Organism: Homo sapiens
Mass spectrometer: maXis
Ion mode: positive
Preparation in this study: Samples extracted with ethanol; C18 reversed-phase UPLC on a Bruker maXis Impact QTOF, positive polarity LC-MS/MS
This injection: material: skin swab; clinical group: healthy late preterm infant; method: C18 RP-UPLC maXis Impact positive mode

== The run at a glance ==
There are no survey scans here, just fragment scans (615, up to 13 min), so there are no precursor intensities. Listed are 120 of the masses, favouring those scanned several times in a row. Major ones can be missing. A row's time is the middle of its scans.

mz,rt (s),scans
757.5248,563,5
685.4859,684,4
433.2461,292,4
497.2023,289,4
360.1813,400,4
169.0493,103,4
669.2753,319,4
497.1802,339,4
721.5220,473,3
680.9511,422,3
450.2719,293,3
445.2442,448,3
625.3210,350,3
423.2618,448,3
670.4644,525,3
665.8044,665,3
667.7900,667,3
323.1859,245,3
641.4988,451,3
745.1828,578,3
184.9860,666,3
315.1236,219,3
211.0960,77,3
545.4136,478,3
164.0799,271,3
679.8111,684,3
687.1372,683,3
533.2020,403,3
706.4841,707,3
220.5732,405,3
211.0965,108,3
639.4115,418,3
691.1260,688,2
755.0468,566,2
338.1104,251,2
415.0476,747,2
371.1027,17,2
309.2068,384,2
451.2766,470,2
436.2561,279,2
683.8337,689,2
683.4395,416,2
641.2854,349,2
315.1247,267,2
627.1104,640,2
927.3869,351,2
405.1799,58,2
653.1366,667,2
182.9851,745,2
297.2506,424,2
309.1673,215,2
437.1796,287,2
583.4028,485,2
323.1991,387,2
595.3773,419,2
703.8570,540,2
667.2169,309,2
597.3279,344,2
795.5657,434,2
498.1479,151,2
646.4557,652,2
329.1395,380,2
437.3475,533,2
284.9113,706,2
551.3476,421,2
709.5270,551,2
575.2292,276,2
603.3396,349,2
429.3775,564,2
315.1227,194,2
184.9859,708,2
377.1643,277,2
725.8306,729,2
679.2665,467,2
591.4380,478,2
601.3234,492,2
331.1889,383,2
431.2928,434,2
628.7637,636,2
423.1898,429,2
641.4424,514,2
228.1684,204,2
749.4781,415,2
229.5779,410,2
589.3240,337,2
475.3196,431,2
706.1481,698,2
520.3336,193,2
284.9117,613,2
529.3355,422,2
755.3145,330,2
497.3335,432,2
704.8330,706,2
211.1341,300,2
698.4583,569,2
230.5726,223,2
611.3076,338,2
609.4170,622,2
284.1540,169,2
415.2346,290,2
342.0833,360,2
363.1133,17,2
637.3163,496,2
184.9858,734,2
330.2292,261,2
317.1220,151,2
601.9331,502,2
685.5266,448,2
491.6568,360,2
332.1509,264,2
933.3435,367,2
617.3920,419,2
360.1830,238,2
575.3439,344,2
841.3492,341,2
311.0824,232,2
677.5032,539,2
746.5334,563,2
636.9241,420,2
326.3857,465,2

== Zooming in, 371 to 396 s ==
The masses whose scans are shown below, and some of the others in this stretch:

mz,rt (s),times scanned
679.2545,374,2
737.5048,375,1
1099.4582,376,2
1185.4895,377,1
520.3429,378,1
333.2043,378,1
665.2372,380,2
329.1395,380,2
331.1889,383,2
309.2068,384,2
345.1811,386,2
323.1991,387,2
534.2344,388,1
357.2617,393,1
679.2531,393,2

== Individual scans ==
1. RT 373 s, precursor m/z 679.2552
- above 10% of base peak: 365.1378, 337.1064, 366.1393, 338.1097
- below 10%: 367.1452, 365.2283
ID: Likely formula C19H20O5 ([2M+Na]+, ion C38H40NaO10+). This ion alone may not settle the call. Estimated probability 0.76.

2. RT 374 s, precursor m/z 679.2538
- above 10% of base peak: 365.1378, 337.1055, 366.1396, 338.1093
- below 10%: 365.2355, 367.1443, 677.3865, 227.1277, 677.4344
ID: Likely formula C19H20O5 ([2M+Na]+, ion C38H40NaO10+). This ion alone may not settle the call. Estimated probability 0.80.

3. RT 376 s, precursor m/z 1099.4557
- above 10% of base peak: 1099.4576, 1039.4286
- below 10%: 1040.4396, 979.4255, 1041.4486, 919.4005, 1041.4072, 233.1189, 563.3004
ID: Neutral losses: C2H4O2 to 1039.4286, C6H12O6 to 919.4005. No formula scored well. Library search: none.

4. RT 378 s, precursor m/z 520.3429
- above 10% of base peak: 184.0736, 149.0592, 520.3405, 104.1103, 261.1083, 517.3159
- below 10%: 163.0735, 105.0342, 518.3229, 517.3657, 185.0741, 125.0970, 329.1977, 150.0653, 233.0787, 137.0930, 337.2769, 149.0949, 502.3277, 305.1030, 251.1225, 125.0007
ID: Likely formula C26H50NO7P ([M+H]+, ion C26H51NO7P+). Estimated probability 0.85. Likely class: Glycerophospholipids.
Assigned peaks: 105.0342: C7H5O+; 125.0007: C2H6O4P+; 125.0970: C8H13O+; 149.0592: C9H9O2+; 149.0949: C10H13O+; 184.0736: C5H15NO4P+; 261.1083: C8H22O7P+; 502.3277: C26H49NO6P+ (loss of H2O); 520.3405: precursor

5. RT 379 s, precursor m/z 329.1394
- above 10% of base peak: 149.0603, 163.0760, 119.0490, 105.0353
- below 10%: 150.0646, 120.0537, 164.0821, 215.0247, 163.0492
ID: [M+H]+ of C19H20O5; best candidate, uncertain: 2-(2-benzoyloxyethoxy)ethyl 4-methylbenzoate, Cc1ccc(C(=O)OCCOCCOC(=O)c2ccccc2)cc1. Estimated probability 0.62. Likely class: Benzene and substituted derivatives.
Assigned peaks: 105.0353: C7H5O+; 119.0490: C8H7O+; 149.0603: C9H9O2+ (loss of C10H12O3); 163.0760: C10H11O2+ (loss of C9H10O3)
Ranked candidates for C19H20O5 [M+H]+: 2-(2-benzoyloxyethoxy)ethyl 4-methylbenzoate, Cc1ccc(C(=O)OCCOCCOC(=O)c2ccccc2)cc1 62%; other 38%

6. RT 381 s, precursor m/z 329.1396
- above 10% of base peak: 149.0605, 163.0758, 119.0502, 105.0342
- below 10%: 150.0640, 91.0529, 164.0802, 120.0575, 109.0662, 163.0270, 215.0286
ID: [M+H]+ of C19H20O5; best candidate, uncertain: 2-(2-benzoyloxyethoxy)ethyl 4-methylbenzoate, Cc1ccc(C(=O)OCCOCCOC(=O)c2ccccc2)cc1. Estimated probability 0.62. Likely class: Benzene and substituted derivatives.
Assigned peaks: 91.0529: C7H7+; 105.0342: C7H5O+; 119.0502: C8H7O+; 149.0605: C9H9O2+ (loss of C10H12O3); 163.0758: C10H11O2+ (loss of C9H10O3)
Ranked candidates for C19H20O5 [M+H]+: 2-(2-benzoyloxyethoxy)ethyl 4-methylbenzoate, Cc1ccc(C(=O)OCCOCCOC(=O)c2ccccc2)cc1 62%; other 38%

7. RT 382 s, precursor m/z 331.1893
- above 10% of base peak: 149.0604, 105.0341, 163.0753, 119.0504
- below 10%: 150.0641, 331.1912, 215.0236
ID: [M+Na]+ of C18H28O4; best candidate, uncertain: 2-(2-heptoxyethoxy)ethyl benzoate, CCCCCCCOCCOCCOC(=O)c1ccccc1. Estimated probability 0.58.
Assigned peaks: 105.0341: C7H5O+; 119.0504: C8H7O+; 149.0604: C9H9O2+ (loss of C9H19NaO2); 163.0753: C10H11O2+ (loss of C8H17NaO2); 331.1912: precursor
Ranked candidates for C18H28O4 [M+Na]+: 2-(2-heptoxyethoxy)ethyl benzoate, CCCCCCCOCCOCCOC(=O)c1ccccc1 58%; other 42%

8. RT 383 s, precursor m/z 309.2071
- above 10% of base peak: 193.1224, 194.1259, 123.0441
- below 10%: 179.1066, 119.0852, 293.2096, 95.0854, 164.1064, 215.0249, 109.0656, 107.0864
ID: Comes out with scan 7, and the two masses fit one molecule, C18H28O4, as [M+Na]+ there and [M+H]+ here. So this ion is probably C18H29O4+.
Assigned peaks: 119.0852: C9H11+ (loss of C9H18O4); 123.0441: C7H7O2+ (loss of C11H22O2); 179.1066: C11H15O2+ (loss of C7H14O2); 193.1224: C12H17O2+ (loss of C6H12O2)

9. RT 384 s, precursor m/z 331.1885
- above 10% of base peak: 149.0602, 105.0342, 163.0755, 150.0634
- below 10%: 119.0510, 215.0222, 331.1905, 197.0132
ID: [M+Na]+ of C18H28O4; best candidate, uncertain: 2-(2-heptoxyethoxy)ethyl benzoate, CCCCCCCOCCOCCOC(=O)c1ccccc1. Estimated probability 0.58.
Assigned peaks: 105.0342: C7H5O+; 119.0510: C8H7O+; 149.0602: C9H9O2+ (loss of C9H19NaO2); 163.0755: C10H11O2+ (loss of C8H17NaO2); 331.1905: precursor
Ranked candidates for C18H28O4 [M+Na]+: 2-(2-heptoxyethoxy)ethyl benzoate, CCCCCCCOCCOCCOC(=O)c1ccccc1 58%; other 42%

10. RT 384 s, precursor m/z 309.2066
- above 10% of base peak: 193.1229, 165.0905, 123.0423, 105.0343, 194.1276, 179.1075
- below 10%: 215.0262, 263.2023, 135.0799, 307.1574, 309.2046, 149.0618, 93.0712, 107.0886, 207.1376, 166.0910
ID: Comes out with scan 7, and the two masses fit one molecule, C18H28O4, as [M+Na]+ there and [M+H]+ here. The ion is then C18H29O4+.
Assigned peaks: 93.0712: C7H9+; 105.0343: C7H5O+; 123.0423: C7H7O2+ (loss of C11H22O2); 135.0799: C9H11O+ (loss of C9H18O3); 149.0618: C9H9O2+ (loss of C9H20O2); 165.0905: C10H13O2+ (loss of C8H16O2); 179.1075: C11H15O2+ (loss of C7H14O2); 193.1229: C12H17O2+ (loss of C6H12O2); 207.1376: C13H19O2+ (loss of C5H10O2); 263.2023: C17H27O2+ (loss of CH2O2); 309.2046: precursor

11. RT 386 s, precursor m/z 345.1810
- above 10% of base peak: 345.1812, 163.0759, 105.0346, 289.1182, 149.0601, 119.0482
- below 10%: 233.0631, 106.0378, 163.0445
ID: Likely formula C15H31O5P ([M+Na]+, ion C15H31NaO5P+). Estimated probability 0.72. Likely class: Organic phosphonic acids and derivatives. A better scan would help confirm this.
Assigned peaks: 105.0346: C7H5O+; 149.0601: C9H9O2+; 163.0759: C10H11O2+; 289.1182: C11H23NaO5P+ (loss of C4H8); 345.1812: precursor
Ranked candidates for C15H31O5P [M+Na]+: butyl 3-dibutoxyphosphorylpropanoate, CCCCOC(=O)CCP(=O)(OCCCC)OCCCC 33%; butyl 2-dibutoxyphosphorylpropanoate, CCCCOC(=O)C(C)P(=O)(OCCCC)OCCCC 5%; other 62%

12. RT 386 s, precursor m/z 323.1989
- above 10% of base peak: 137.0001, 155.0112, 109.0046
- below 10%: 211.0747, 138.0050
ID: Appears at about the same time as scan 11, and the two masses fit one molecule, C15H31O5P, as [M+Na]+ there and [M+H]+ here. Likely butyl 3-dibutoxyphosphorylpropanoate, CCCCOC(=O)CCP(=O)(OCCCC)OCCCC (C15H31O5P, [M+H]+). Estimated probability 0.72. Likely class: Organic phosphonic acids and derivatives.
Assigned peaks: 109.0046: C2H6O3P+; 137.0001: C3H6O4P+ (loss of C12H26O); 211.0747: C7H16O5P+ (loss of C8H16)
Ranked candidates for C15H31O5P [M+H]+: butyl 3-dibutoxyphosphorylpropanoate, CCCCOC(=O)CCP(=O)(OCCCC)OCCCC 72%; other 28%

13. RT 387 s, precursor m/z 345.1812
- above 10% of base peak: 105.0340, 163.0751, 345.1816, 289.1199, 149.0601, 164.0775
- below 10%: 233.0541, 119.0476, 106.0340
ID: Elutes with scan 12, and together they fit one molecule, C15H31O5P, as [M+H]+ there and [M+Na]+ here. That would make the ion C15H31NaO5P+.
Assigned peaks: 105.0340: C7H5O+; 149.0601: C9H9O2+; 233.0541: C7H15NaO5P+ (loss of C8H16); 289.1199: C11H23NaO5P+ (loss of C4H8); 345.1816: precursor
Ranked candidates for C15H31O5P [M+Na]+: butyl 3-dibutoxyphosphorylpropanoate, CCCCOC(=O)CCP(=O)(OCCCC)OCCCC 33%; butyl 2-dibutoxyphosphorylpropanoate, CCCCOC(=O)C(C)P(=O)(OCCCC)OCCCC 5%; other 62%

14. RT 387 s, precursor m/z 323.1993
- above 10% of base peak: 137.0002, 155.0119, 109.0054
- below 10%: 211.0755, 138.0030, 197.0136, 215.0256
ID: Comes out with scan 11, and the two masses fit one molecule, C15H31O5P, as [M+Na]+ there and [M+H]+ here. Likely butyl 3-dibutoxyphosphorylpropanoate, CCCCOC(=O)CCP(=O)(OCCCC)OCCCC (C15H31O5P, [M+H]+). Estimated probability 0.72. Likely class: Organic phosphonic acids and derivatives.
Assigned peaks: 109.0054: C2H6O3P+; 137.0002: C3H6O4P+ (loss of C12H26O); 211.0755: C7H16O5P+ (loss of C8H16)
Ranked candidates for C15H31O5P [M+H]+: butyl 3-dibutoxyphosphorylpropanoate, CCCCOC(=O)CCP(=O)(OCCCC)OCCCC 72%; other 28%

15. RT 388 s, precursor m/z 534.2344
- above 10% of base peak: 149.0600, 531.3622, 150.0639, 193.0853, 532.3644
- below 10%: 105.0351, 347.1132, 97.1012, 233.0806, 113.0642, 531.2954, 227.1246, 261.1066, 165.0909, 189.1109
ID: Likely formula C27H32O10 ([M+NH4]+, ion C27H36NO10+). Estimated probability 0.87. Likely class: Benzene and substituted derivatives. A better scan would help confirm this.
Assigned peaks: 97.1012: C7H13+; 105.0351: C7H5O+; 149.0600: C9H9O2+; 193.0853: C11H13O3+; 233.0806: C13H13O4+; 347.1132: C18H19O7+ (loss of C9H17NO3)
Ranked candidates for C27H32O10 [M+NH4]+: O=C(CCCC(=O)OCCOCCOC(=O)c1ccccc1)OCCOCCOC(=O)c1ccccc1 (in silico) 13%; CC(CC(=O)OCCOCCOC(=O)c1ccccc1)C(=O)OCCOCCOC(=O)c1ccccc1 (in silico) 3%; other 84%

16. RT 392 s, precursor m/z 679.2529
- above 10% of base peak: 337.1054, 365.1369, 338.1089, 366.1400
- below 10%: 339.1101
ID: Likely formula C19H20O5 ([2M+Na]+, ion C38H40NaO10+). This ion alone may not settle the call. Estimated probability 0.80.

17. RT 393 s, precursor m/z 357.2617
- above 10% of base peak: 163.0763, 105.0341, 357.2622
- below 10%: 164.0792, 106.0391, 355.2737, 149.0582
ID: No formula scored well. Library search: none.

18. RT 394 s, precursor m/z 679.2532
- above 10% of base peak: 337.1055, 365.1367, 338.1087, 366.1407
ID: Likely formula C19H20O5 ([2M+Na]+, ion C38H40NaO10+). This ion alone may not settle the call. Estimated probability 0.74.

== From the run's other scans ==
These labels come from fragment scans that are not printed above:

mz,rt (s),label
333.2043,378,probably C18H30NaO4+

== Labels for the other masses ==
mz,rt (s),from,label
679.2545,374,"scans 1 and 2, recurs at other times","probably C19H20O5 [2M+Na]+ (perhaps background, or a peak's tail)"
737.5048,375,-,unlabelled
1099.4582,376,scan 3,unlabelled
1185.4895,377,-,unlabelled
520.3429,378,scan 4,probably C26H50NO7P [M+H]+
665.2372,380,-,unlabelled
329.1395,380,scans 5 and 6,"tentatively 2-(2-benzoyloxyethoxy)ethyl 4-methylbenzoate, C19H20O5 [M+H]+, usually a lab contaminant"
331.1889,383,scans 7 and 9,"tentatively 2-(2-heptoxyethoxy)ethyl benzoate, C18H28O4 [M+Na]+, usually a lab contaminant"
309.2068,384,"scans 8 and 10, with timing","probably [M+H]+ of the molecule that gives 331.1889 (tentatively 2-(2-heptoxyethoxy)ethyl benzoate), usually a lab contaminant"
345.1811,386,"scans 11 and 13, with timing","probably [M+Na]+ of the molecule that gives 323.1991 (likely butyl 3-dibutoxyphosphorylpropanoate), usually a lab contaminant"
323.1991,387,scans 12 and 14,"likely butyl 3-dibutoxyphosphorylpropanoate, C15H31O5P [M+H]+, usually a lab contaminant"
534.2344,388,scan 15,probably C27H32O10 [M+NH4]+
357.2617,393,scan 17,unlabelled
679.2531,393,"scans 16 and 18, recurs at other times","probably C19H20O5 [2M+Na]+ (perhaps background, or a peak's tail)"

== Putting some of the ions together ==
- At 383 s, 2 masses probably come from one molecule, tentatively 2-(2-heptoxyethoxy)ethyl benzoate (C18H28O4), usually a lab contaminant: 331.1889 [M+Na]+ and 309.2068 [M+H]+.
- At 387 s, 2 masses probably come from one molecule, likely butyl 3-dibutoxyphosphorylpropanoate (C15H31O5P), usually a lab contaminant: 323.1991 [M+H]+ and 345.1811 [M+Na]+.